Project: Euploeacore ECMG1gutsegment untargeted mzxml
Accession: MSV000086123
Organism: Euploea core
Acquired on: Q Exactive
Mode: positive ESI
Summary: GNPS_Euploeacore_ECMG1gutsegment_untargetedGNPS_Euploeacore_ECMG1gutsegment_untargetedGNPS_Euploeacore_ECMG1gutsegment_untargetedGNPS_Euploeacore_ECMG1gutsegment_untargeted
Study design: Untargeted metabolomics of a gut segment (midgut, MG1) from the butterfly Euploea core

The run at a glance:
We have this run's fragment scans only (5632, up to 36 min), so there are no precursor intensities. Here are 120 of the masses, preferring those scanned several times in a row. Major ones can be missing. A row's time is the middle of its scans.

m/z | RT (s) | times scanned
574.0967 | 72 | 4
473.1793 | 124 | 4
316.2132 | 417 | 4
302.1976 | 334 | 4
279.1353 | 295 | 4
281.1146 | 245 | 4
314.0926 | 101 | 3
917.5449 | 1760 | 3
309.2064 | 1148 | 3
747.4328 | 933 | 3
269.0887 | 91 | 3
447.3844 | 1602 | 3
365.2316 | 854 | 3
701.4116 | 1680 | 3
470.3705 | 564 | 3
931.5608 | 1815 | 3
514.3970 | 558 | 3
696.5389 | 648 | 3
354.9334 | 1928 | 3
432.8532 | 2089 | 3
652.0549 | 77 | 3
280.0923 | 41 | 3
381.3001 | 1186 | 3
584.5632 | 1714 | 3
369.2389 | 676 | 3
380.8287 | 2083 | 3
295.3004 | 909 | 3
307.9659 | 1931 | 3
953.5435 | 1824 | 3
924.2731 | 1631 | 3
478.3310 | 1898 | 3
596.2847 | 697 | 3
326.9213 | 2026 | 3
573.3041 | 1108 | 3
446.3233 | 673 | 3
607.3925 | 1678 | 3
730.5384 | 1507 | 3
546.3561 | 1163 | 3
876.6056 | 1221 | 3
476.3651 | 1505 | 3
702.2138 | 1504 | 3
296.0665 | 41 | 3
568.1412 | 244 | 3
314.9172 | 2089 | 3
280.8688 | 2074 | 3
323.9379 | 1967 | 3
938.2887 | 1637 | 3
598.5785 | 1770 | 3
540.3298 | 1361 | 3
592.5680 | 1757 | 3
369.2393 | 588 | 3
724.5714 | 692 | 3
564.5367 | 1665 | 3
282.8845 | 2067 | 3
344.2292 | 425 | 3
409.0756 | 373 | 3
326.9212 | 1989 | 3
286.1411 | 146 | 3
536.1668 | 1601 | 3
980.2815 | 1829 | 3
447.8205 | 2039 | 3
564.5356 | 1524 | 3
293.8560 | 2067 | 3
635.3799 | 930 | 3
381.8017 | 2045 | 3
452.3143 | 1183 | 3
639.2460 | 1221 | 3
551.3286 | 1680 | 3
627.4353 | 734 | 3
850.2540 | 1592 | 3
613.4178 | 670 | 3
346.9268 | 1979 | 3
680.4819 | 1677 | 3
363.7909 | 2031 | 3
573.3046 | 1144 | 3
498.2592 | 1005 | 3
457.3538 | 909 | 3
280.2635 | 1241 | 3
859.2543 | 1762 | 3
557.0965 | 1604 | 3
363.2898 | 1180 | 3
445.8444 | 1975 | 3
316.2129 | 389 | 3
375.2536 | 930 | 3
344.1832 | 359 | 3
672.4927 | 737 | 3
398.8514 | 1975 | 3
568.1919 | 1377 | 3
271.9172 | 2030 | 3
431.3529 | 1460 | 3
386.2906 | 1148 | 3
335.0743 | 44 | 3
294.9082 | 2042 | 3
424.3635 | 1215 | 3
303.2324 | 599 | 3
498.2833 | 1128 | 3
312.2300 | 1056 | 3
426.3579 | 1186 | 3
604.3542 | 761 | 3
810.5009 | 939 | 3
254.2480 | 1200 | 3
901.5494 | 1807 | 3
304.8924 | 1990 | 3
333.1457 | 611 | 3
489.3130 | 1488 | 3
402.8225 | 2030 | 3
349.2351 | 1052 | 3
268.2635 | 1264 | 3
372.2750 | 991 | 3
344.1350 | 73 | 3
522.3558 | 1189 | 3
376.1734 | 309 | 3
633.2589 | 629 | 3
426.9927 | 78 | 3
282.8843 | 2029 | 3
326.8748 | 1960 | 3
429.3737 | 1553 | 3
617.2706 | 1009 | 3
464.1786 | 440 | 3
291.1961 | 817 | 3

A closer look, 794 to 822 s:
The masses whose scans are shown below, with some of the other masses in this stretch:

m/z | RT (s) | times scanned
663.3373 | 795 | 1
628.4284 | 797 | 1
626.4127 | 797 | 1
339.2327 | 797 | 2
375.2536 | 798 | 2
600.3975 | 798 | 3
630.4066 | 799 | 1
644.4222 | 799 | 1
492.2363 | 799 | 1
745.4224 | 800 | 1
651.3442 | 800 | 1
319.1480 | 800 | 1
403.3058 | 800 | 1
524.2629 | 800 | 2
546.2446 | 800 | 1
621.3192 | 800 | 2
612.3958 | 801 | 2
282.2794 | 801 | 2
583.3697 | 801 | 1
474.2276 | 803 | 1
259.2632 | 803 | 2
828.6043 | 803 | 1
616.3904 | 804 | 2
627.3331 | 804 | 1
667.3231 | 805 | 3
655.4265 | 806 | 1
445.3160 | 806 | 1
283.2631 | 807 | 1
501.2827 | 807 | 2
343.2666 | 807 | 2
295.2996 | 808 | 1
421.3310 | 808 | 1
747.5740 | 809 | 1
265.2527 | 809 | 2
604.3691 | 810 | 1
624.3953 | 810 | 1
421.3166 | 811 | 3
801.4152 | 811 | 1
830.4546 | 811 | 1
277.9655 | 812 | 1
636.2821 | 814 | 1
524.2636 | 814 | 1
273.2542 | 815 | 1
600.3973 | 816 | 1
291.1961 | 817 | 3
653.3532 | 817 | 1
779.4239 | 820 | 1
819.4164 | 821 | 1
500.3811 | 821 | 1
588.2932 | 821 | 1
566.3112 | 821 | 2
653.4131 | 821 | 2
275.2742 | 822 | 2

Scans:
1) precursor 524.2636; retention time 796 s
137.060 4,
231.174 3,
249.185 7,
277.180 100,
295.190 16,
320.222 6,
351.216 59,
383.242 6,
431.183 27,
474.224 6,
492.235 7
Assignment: The ion is C23H43NO10P+. Another ion of the same compound would help confirm this. Estimated probability 0.92.
Fragment ions:
492.235 C22H39NO9P+ (CH4O lost)
474.224 C22H37NO8P+
431.183 C20H32O8P+
383.242 C21H35O6+
351.216 C20H31O5+
320.222 C19H30NO3+
295.190 C17H27O4+
277.180 C17H25O3+
249.185 C16H25O2+

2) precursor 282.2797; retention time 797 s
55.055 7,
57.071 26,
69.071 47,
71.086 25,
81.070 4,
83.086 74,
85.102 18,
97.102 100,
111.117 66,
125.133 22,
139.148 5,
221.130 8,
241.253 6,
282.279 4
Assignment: The ion is C18H36NO+. Estimated probability 1.00.
Fragment ions:
282.279 C18H36NO+ (precursor)
241.253 C16H33O+ (C2H3N lost)
139.148 C10H19+
125.133 C9H17+
111.117 C8H15+
97.102 C7H13+
85.102 C6H13+
83.086 C6H11+
71.086 C5H11+
69.071 C5H9+
57.071 C4H9+
55.055 C4H7+

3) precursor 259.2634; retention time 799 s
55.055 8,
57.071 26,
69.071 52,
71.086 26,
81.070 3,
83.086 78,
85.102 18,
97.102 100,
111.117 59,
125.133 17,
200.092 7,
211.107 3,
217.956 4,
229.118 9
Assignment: C16H35O2+; most likely C16H34O2 as [M+H]+. No structure assigned. Estimated probability 0.97. Class: Fatty Acyls.
Fragment ions:
125.133 C9H17+
111.117 C8H15+
97.102 C7H13+
85.102 C6H13+
83.086 C6H11+
71.086 C5H11+
69.071 C5H9+
57.071 C4H9+
55.055 C4H7+

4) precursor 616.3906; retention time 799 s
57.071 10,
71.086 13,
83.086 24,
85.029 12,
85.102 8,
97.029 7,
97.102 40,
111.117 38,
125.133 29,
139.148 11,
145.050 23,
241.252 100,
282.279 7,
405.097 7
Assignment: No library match. Candidate ion formulas, none certain: C28H58NO13+ 0.49. By mass alone: 139.148 C10H19+, 125.133 C9H17+, 111.117 C8H15+, 97.102 C7H13+, 97.029 C5H5O2+, 85.102 C6H13+, 85.029 C4H5O2+, 83.086 C6H11+, 71.086 C5H11+, 57.071 C4H9+.

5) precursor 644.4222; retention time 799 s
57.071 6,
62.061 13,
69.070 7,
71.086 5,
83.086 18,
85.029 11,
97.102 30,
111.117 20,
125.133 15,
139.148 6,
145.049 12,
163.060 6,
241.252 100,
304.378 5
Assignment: Best ion formula, uncertain: C30H62NO13+. Estimated probability 0.58.
Structure candidates for C30H58O13 [M+NH4]+, most likely first:
GGL 2, CCC(C)CCCCCCCCCCCOCC(O)COC1OC(CO)C(O)C(OC2OC(CO)C(O)C(O)C2O)C1O: 33%
CCCCCCCCCCCCCCOCCOCCOC1OC(CO)C(OC2OC(CO)C(O)C(O)C2O)C(O)C1O: 4%
other: 63%
Fragment ions:
241.252 C16H33O+
163.060 C6H11O5+
145.049 C6H9O4+
139.148 C10H19+
125.133 C9H17+
111.117 C8H15+
97.102 C7H13+
85.029 C4H5O2+
83.086 C6H11+
71.086 C5H11+
69.070 C5H9+
57.071 C4H9+

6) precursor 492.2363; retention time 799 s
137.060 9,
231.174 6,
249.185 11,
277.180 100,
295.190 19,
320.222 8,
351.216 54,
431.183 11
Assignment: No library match. Candidate ion formulas, none certain: C22H39NO9P+ 0.81; C27H35NNaO6+ 0.13. Top candidate: [M+H]+ of C22H38NO9P. If C22H39NO9P+: assigned product ions: 431.183 C20H32O8P+, 351.216 C20H31O5+, 320.222 C19H30NO3+, 295.190 C17H27O4+, 277.180 C17H25O3+, 249.185 C16H25O2+, 231.174 C16H23O+, 137.060 C8H9O2+. Mass differences fit C2H8NO4P to 351.216.

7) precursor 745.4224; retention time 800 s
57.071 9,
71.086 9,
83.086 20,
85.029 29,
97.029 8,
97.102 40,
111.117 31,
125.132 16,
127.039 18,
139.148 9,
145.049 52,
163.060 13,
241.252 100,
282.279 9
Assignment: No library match. Formula: undetermined. By mass alone: 139.148 C10H19+, 125.132 C9H17+, 111.117 C8H15+, 97.102 C7H13+, 97.029 C5H5O2+, 85.029 C4H5O2+, 83.086 C6H11+, 71.086 C5H11+, 57.071 C4H9+.

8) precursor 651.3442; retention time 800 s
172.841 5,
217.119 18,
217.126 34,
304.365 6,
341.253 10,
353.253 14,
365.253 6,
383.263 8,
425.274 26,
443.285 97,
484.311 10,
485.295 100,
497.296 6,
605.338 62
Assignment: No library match. Candidate ion formulas, none certain: C30H56N2O9PS+ 0.09. Mass differences fit CH2O2 to 605.338.

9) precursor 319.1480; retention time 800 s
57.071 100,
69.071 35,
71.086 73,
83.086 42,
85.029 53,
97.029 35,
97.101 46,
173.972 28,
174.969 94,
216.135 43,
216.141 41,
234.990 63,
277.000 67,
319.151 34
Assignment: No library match. Formula: undetermined. By mass alone: 97.101 C7H13+, 97.029 C5H5O2+, 85.029 C4H5O2+, 83.086 C6H11+, 71.086 C5H11+, 69.071 C5H9+, 57.071 C4H9+.

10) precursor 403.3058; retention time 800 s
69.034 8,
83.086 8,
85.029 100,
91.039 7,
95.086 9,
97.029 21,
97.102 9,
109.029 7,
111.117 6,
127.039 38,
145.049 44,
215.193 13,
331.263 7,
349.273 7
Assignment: Best ion formula, uncertain: C22H43O6+. Estimated probability 0.86.
Structure candidates for C22H42O6 [M+H]+, most likely first:
4-[(E)-hexadec-7-enoxy]-6-(hydroxymethyl)oxane-2,3,5-triol, CCCCCCCCC=CCCCCCCOC1C(O)C(O)OC(CO)C1O: 10%
CC(=CCCOC1OC(CO)C(O)C(O)C1O)CCCC(C)CCCC(C)C: 6%
2-[(Z)-hexadec-9-enoxy]-6-(hydroxymethyl)oxane-3,4,5-triol, CCCCCCC=CCCCCCCCCOC1OC(CO)C(O)C(O)C1O: 4%
other: 80%
Fragment ions:
349.273 C22H37O3+ (3 H2O lost)
331.263 C22H35O2+
145.049 C6H9O4+
127.039 C6H7O3+
111.117 C8H15+
109.029 C6H5O2+
97.102 C7H13+
97.029 C5H5O2+
95.086 C7H11+
91.039 C3H7O3+
85.029 C4H5O2+
83.086 C6H11+
69.034 C4H5O+

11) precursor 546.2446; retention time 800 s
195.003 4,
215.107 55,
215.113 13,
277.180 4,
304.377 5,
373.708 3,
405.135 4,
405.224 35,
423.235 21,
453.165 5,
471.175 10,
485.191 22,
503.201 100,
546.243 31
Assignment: C23H42NNaO10P+; most likely C23H42NO10P as [M+Na]+. No structure assigned. Estimated probability 0.93.
Structure candidates for C23H42NO10P [M+Na]+, most likely first:
CCCCCC(O)C=CC1C(O)CC(O)C1CC=CCC(=O)OC(CO)COP(=O)(O)OCCN (in silico): 12%
other: 88%
Fragment ions:
546.243 C23H42NNaO10P+ (precursor)
503.201 C21H37NaO10P+ (C2H5N lost)
485.191 C21H35NaO9P+ (C2H7NO lost)
471.175 C20H33NaO9P+ (C3H9NO lost)
423.235 C21H36NaO7+
405.224 C21H34NaO6+
215.107 C14H15O2+
195.003 C3H9NaO6P+

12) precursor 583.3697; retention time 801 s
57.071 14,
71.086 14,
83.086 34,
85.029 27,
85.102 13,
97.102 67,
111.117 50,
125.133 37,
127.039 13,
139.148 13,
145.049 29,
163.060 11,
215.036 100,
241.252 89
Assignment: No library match. Formula: undetermined. By mass alone: 139.148 C10H19+, 125.133 C9H17+, 111.117 C8H15+, 97.102 C7H13+, 85.102 C6H13+, 85.029 C4H5O2+, 83.086 C6H11+, 71.086 C5H11+, 57.071 C4H9+.

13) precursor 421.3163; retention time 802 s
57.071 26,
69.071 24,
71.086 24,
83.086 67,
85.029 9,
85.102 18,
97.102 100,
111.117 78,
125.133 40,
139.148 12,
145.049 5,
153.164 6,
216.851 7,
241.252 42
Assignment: Best ion formula, uncertain: C22H45O7+. Another ion of the same compound would help confirm this. Estimated probability 0.83.
Fragment ions:
241.252 C16H33O+
153.164 C11H21+
145.049 C6H9O4+
139.148 C10H19+
125.133 C9H17+
111.117 C8H15+
97.102 C7H13+
85.102 C6H13+
85.029 C4H5O2+
83.086 C6H11+
71.086 C5H11+
69.071 C5H9+
57.071 C4H9+

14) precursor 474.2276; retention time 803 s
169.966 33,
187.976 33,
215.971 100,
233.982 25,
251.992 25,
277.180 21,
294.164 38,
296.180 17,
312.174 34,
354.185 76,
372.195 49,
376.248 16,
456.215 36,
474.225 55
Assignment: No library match. Candidate ion formulas, none certain: C21H36N3O7S+ 0.49. Mass differences fit C6H10O5 to 312.174, C6H12O6 to 294.164.

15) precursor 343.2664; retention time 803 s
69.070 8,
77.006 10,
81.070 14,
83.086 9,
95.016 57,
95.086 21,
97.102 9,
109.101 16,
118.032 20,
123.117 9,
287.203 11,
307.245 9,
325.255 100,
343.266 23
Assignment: C20H39O2S+; most likely C20H38O2S as [M+H]+. No structure assigned. Estimated probability 0.74.
Structure candidates for C20H38O2S [M+H]+, most likely first:
CCCCCC=CCC=CCCCCCCCCS(=O)CCO (in silico): 18%
other: 82%
Fragment ions:
343.266 C20H39O2S+ (precursor)
325.255 C20H37OS+ (H2O lost)
307.245 C20H35S+ (2 H2O lost)
287.203 C16H31O2S+ (C4H8 lost)
123.117 C9H15+
109.101 C8H13+
97.102 C7H13+
95.086 C7H11+
95.016 C2H7O2S+
83.086 C6H11+
81.070 C6H9+
77.006 C2H5OS+
69.070 C5H9+

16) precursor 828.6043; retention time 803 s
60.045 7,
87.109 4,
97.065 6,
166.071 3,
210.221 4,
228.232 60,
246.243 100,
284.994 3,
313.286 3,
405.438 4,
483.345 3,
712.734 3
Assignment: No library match. Formula: undetermined. By mass alone: 97.065 C6H9O+, 60.045 C2H6NO+.

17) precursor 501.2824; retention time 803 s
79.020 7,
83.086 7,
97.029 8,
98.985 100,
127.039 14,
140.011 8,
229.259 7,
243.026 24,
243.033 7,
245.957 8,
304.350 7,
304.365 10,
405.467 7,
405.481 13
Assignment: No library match. Candidate ion formulas, none certain: C22H46O10P+ 0.28. By mass alone: 97.029 C5H5O2+, 83.086 C6H11+.

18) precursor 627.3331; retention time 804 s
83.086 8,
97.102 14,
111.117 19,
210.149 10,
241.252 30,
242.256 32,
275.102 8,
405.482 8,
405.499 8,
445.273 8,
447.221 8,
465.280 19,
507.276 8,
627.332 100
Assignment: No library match. Formula: undetermined. Mass differences fit C6H10O5 to 465.280. By mass alone: 111.117 C8H15+, 97.102 C7H13+, 83.086 C6H11+.

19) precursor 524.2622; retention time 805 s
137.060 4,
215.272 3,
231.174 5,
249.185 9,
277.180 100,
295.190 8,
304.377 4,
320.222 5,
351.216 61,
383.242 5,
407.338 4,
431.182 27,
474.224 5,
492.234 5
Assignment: Appears at about the same time as scan 11, and the two masses fit one molecule, C23H42NO10P, as [M+Na]+ there and [M+H]+ here. That would make the ion C23H43NO10P+.
Fragment ions:
492.234 C22H39NO9P+ (CH4O lost)
474.224 C22H37NO8P+
431.182 C20H32O8P+
383.242 C21H35O6+
351.216 C20H31O5+
320.222 C19H30NO3+
295.190 C17H27O4+
277.180 C17H25O3+
249.185 C16H25O2+
231.174 C16H23O+
137.060 C8H9O2+

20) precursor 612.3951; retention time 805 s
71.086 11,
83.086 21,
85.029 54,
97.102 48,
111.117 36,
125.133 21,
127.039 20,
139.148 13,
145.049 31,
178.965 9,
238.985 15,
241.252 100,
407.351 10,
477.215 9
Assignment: C29H58NO12+; most likely C29H54O12 as [M+NH4]+. No structure assigned. Estimated probability 0.85.
Fragment ions:
407.351 C26H47O3+
241.252 C16H33O+
145.049 C6H9O4+
139.148 C10H19+
127.039 C6H7O3+
125.133 C9H17+
111.117 C8H15+
97.102 C7H13+
85.029 C4H5O2+
83.086 C6H11+
71.086 C5H11+

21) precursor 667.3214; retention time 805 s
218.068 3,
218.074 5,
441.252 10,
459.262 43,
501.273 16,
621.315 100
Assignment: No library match. Candidate ion formulas, none certain: C29H52N2O13P+ 0.12. Mass differences fit CH2O2 to 621.315.

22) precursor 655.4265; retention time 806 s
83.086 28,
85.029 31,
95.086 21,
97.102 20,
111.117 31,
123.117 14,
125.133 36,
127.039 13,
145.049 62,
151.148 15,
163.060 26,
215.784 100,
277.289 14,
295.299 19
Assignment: C32H63O13+; most likely C32H62O13 as [M+H]+. No structure assigned. Estimated probability 0.75.
Structure candidates for C32H62O13 [M+H]+, most likely first:
CCCCCCCCCCCCCCCCOCC(COC1OC(CO)C(OC2OC(CO)C(O)C(O)C2O)C(O)C1O)OC: 38%
CC(CCC(OO)C(C)(C)O)CC(C)(C)C1CCC(OC(O)C(OC(O)C(O)=C(O)C(O)CCO)C(O)CO)C(C)(C)C1(C)C: 13%
CCCCCCCCCCCCCCCCCOCC(O)COC1OC(CO)C(O)C(OC2OC(CO)C(O)C(O)C2O)C1O: 7%
other: 42%
Fragment ions:
295.299 C20H39O+
277.289 C20H37+
163.060 C6H11O5+
151.148 C11H19+
145.049 C6H9O4+
127.039 C6H7O3+
125.133 C9H17+
123.117 C9H15+
111.117 C8H15+
97.102 C7H13+
95.086 C7H11+
85.029 C4H5O2+
83.086 C6H11+

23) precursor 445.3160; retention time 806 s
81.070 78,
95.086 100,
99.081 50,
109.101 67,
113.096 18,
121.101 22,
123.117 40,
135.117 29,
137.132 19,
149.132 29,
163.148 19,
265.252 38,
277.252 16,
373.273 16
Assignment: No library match. Candidate ion formulas, none certain: C24H45O7+ 0.83. Top candidate: [M+H]+ of C24H44O7. If C24H45O7+: assigned product ions: 373.273 C24H37O3+, 277.252 C19H33O+, 265.252 C18H33O+, 163.148 C12H19+, 149.132 C11H17+, 137.132 C10H17+, 135.117 C10H15+, 123.117 C9H15+, 121.101 C9H13+, 113.096 C7H13O+, 109.101 C8H13+, 99.081 C6H11O+, 95.086 C7H11+, 81.070 C6H9+. Mass differences fit C6H12O6 to 265.252.

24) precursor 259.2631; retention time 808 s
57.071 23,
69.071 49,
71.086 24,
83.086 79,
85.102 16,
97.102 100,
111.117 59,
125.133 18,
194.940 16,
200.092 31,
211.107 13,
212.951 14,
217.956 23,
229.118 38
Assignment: C16H35O2+; most likely C16H34O2 as [M+H]+. No structure assigned. Estimated probability 0.93. Class: Fatty Acyls.
Fragment ions:
125.133 C9H17+
111.117 C8H15+
97.102 C7H13+
85.102 C6H13+
83.086 C6H11+
71.086 C5H11+
69.071 C5H9+
57.071 C4H9+

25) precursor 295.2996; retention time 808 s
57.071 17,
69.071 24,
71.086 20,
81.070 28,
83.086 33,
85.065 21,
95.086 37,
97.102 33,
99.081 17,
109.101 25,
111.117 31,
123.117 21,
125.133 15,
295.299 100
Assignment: The ion is C20H39O+. Estimated probability 0.99.
Fragment ions:
295.299 C20H39O+ (precursor)
125.133 C9H17+
123.117 C9H15+
111.117 C8H15+
109.101 C8H13+
99.081 C6H11O+
97.102 C7H13+
95.086 C7H11+
85.065 C5H9O+
83.086 C6H11+
81.070 C6H9+
71.086 C5H11+
69.071 C5H9+
57.071 C4H9+

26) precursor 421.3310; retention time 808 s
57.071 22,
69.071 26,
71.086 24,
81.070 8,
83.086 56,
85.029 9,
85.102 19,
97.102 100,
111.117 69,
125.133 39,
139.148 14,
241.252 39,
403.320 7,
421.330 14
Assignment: Best ion formula, uncertain: C26H45O4+. The call may need more than this one scan. Estimated probability 0.54.
Fragment ions:
421.330 C26H45O4+ (precursor)
403.320 C26H43O3+ (H2O lost)
241.252 C16H33O+
139.148 C10H19+
125.133 C9H17+
111.117 C8H15+
97.102 C7H13+
85.102 C6H13+
85.029 C4H5O2+
83.086 C6H11+
81.070 C6H9+
71.086 C5H11+
69.071 C5H9+
57.071 C4H9+

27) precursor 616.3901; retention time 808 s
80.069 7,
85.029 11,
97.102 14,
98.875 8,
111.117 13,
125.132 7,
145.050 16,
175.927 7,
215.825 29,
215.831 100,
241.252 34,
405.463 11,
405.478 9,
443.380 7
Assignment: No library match. Formula: undetermined. By mass alone: 125.132 C9H17+, 111.117 C8H15+, 97.102 C7H13+, 85.029 C4H5O2+.

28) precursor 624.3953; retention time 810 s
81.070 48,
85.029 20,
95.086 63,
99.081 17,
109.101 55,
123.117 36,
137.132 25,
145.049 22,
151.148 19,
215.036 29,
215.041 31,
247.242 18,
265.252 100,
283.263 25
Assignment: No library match. Candidate ion formulas, none certain: C30H58NO12+ 0.56. If C30H58NO12+: peaks explained: 283.263 C18H35O2+, 265.252 C18H33O+, 247.242 C18H31+, 215.041 C5H11O9+, 151.148 C11H19+, 145.049 C6H9O4+, 137.132 C10H17+, 123.117 C9H15+, 109.101 C8H13+, 99.081 C6H11O+, 95.086 C7H11+, 85.029 C4H5O2+, 81.070 C6H9+.

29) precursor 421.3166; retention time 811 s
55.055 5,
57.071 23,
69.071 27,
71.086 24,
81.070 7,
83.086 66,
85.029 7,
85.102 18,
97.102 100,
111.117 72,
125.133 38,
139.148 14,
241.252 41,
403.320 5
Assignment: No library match. Candidate ion formulas, none certain: C22H45O7+ 0.81. Top candidate: [M+H]+ of C22H44O7. If C22H45O7+: fragment formulas: 241.252 C16H33O+, 139.148 C10H19+, 125.133 C9H17+, 111.117 C8H15+, 97.102 C7H13+, 85.102 C6H13+, 85.029 C4H5O2+, 83.086 C6H11+, 81.070 C6H9+, 71.086 C5H11+, 69.071 C5H9+, 57.071 C4H9+, 55.055 C4H7+. Mass differences fit C6H12O6 to 241.252.

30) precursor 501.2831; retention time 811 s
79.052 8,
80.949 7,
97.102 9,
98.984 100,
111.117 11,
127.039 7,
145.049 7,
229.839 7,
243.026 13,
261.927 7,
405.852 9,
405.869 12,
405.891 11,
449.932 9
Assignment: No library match. Formula: undetermined. By mass alone: 127.039 C6H7O3+, 111.117 C8H15+, 97.102 C7H13+.

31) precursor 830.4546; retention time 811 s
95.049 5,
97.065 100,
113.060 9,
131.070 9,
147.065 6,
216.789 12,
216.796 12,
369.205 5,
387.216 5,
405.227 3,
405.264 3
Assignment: Level 3: related to the [M+NH4]+ ion of Gitoxin, CC1OC(OC2C(O)CC(OC3C(O)CC(OC4CCC5(C)C(CCC6C5CCC5(C)C(C7=CC(=O)OC7)C(O)CC65O)C4)OC3C)OC2C)CC(O)C1O, with +O2 (+31.9898 Da). That gives C41H64O16 ([M+NH4]+). The formula is firmer than the structure.
Fragment ions:
405.227 C23H33O6+
387.216 C23H31O5+
147.065 C6H11O4+
131.070 C6H11O3+
113.060 C6H9O2+
97.065 C6H9O+
95.049 C6H7O+

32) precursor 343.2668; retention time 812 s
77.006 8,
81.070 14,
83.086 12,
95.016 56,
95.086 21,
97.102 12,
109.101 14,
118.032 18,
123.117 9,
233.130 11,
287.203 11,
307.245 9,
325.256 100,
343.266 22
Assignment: C20H39O2S+; most likely C20H38O2S as [M+H]+. No structure assigned. Estimated probability 0.73.
Structure candidates for C20H38O2S [M+H]+, most likely first:
CCCCCC=CCC=CCCCCCCCCS(=O)CCO (in silico): 18%
other: 82%
Fragment ions:
343.266 C20H39O2S+ (precursor)
325.256 C20H37OS+ (H2O lost)
307.245 C20H35S+ (2 H2O lost)
287.203 C16H31O2S+ (C4H8 lost)
123.117 C9H15+
109.101 C8H13+
97.102 C7H13+
95.086 C7H11+
95.016 C2H7O2S+
83.086 C6H11+
81.070 C6H9+
77.006 C2H5OS+

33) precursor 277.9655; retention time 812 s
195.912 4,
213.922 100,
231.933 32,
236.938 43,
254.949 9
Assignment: Likely inorganic or metal-containing ion. Estimated probability 0.80.

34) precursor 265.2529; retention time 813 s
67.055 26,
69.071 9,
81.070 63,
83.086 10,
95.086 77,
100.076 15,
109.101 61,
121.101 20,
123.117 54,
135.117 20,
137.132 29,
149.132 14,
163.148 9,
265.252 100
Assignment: The ion is C18H33O+. Estimated probability 1.00.
Fragment ions:
265.252 C18H33O+ (precursor)
163.148 C12H19+
149.132 C11H17+
137.132 C10H17+
135.117 C10H15+
123.117 C9H15+
121.101 C9H13+
109.101 C8H13+
95.086 C7H11+
83.086 C6H11+
81.070 C6H9+
69.071 C5H9+
67.055 C5H7+

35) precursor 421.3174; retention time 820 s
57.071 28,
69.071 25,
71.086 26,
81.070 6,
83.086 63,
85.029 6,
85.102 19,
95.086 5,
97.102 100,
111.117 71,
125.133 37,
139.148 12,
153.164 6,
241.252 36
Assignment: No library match. Candidate ion formulas, none certain: C23H41N4O3+ 0.56; C22H45O7+ 0.43. Top candidate: [M+H]+ of C23H40N4O3. If C23H41N4O3+: peaks explained: 241.252 C16H33O+, 153.164 C11H21+, 139.148 C10H19+, 125.133 C9H17+, 111.117 C8H15+, 97.102 C7H13+, 95.086 C7H11+, 85.102 C6H13+, 85.029 C4H5O2+, 83.086 C6H11+, 81.070 C6H9+, 71.086 C5H11+, 69.071 C5H9+, 57.071 C4H9+.

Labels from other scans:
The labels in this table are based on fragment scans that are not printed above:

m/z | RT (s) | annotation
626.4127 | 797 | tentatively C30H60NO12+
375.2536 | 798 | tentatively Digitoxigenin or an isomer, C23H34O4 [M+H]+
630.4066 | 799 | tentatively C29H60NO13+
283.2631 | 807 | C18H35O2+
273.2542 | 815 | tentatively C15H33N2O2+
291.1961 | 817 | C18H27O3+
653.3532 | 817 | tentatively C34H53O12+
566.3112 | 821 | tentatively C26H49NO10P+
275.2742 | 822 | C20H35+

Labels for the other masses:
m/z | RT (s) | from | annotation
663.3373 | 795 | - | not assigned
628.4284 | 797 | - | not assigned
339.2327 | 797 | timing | probably [M+H-2H2O]+ of the molecule that gives 375.2536 (tentatively Digitoxigenin or an isomer)
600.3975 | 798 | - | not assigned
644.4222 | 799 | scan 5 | tentatively C30H62NO13+
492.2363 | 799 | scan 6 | not assigned
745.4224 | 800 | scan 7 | not assigned
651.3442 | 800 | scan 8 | not assigned
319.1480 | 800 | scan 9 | not assigned
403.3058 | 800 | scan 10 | tentatively C22H43O6+
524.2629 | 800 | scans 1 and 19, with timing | probably [M+H]+ of the molecule that gives 546.2446 (C23H42NO10P)
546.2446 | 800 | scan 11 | probably C23H42NO10P [M+Na]+
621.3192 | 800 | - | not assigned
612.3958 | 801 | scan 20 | probably C29H54O12 [M+NH4]+
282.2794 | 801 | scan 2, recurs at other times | C18H36NO+ (perhaps background, or a peak's tail)
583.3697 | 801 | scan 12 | not assigned
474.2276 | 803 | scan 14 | not assigned
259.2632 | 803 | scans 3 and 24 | probably C16H34O2 [M+H]+
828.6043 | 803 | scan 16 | not assigned
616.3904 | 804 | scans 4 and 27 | not assigned
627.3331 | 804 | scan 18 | not assigned
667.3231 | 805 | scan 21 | not assigned
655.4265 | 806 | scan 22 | probably C32H62O13 [M+H]+
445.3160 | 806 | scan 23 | not assigned
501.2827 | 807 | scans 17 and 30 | not assigned
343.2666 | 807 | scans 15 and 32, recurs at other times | probably C20H38O2S [M+H]+ (perhaps background, or a peak's tail)
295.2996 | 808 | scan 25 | C20H39O+
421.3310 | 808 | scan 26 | tentatively C26H45O4+
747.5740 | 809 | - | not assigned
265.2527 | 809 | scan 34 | C18H33O+
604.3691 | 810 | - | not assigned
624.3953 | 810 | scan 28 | not assigned
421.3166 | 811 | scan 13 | tentatively C22H45O7+
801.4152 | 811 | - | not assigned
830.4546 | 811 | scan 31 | probably C41H64O16 [M+NH4]+
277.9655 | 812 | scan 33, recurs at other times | probably an inorganic or metal-containing ion (perhaps background, or a peak's tail)
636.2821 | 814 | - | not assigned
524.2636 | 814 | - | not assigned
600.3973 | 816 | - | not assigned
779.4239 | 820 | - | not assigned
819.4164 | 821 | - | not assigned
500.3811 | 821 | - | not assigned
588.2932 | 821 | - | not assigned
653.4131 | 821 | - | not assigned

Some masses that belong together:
- At 798 s, 2 masses probably come from one molecule, tentatively Digitoxigenin or an isomer (C23H34O4): 375.2536 [M+H]+ and 339.2327 [M+H-2H2O]+.
- At 800 s, 2 masses probably come from one molecule, C23H42NO10P: 546.2446 [M+Na]+ and 524.2629 [M+H]+.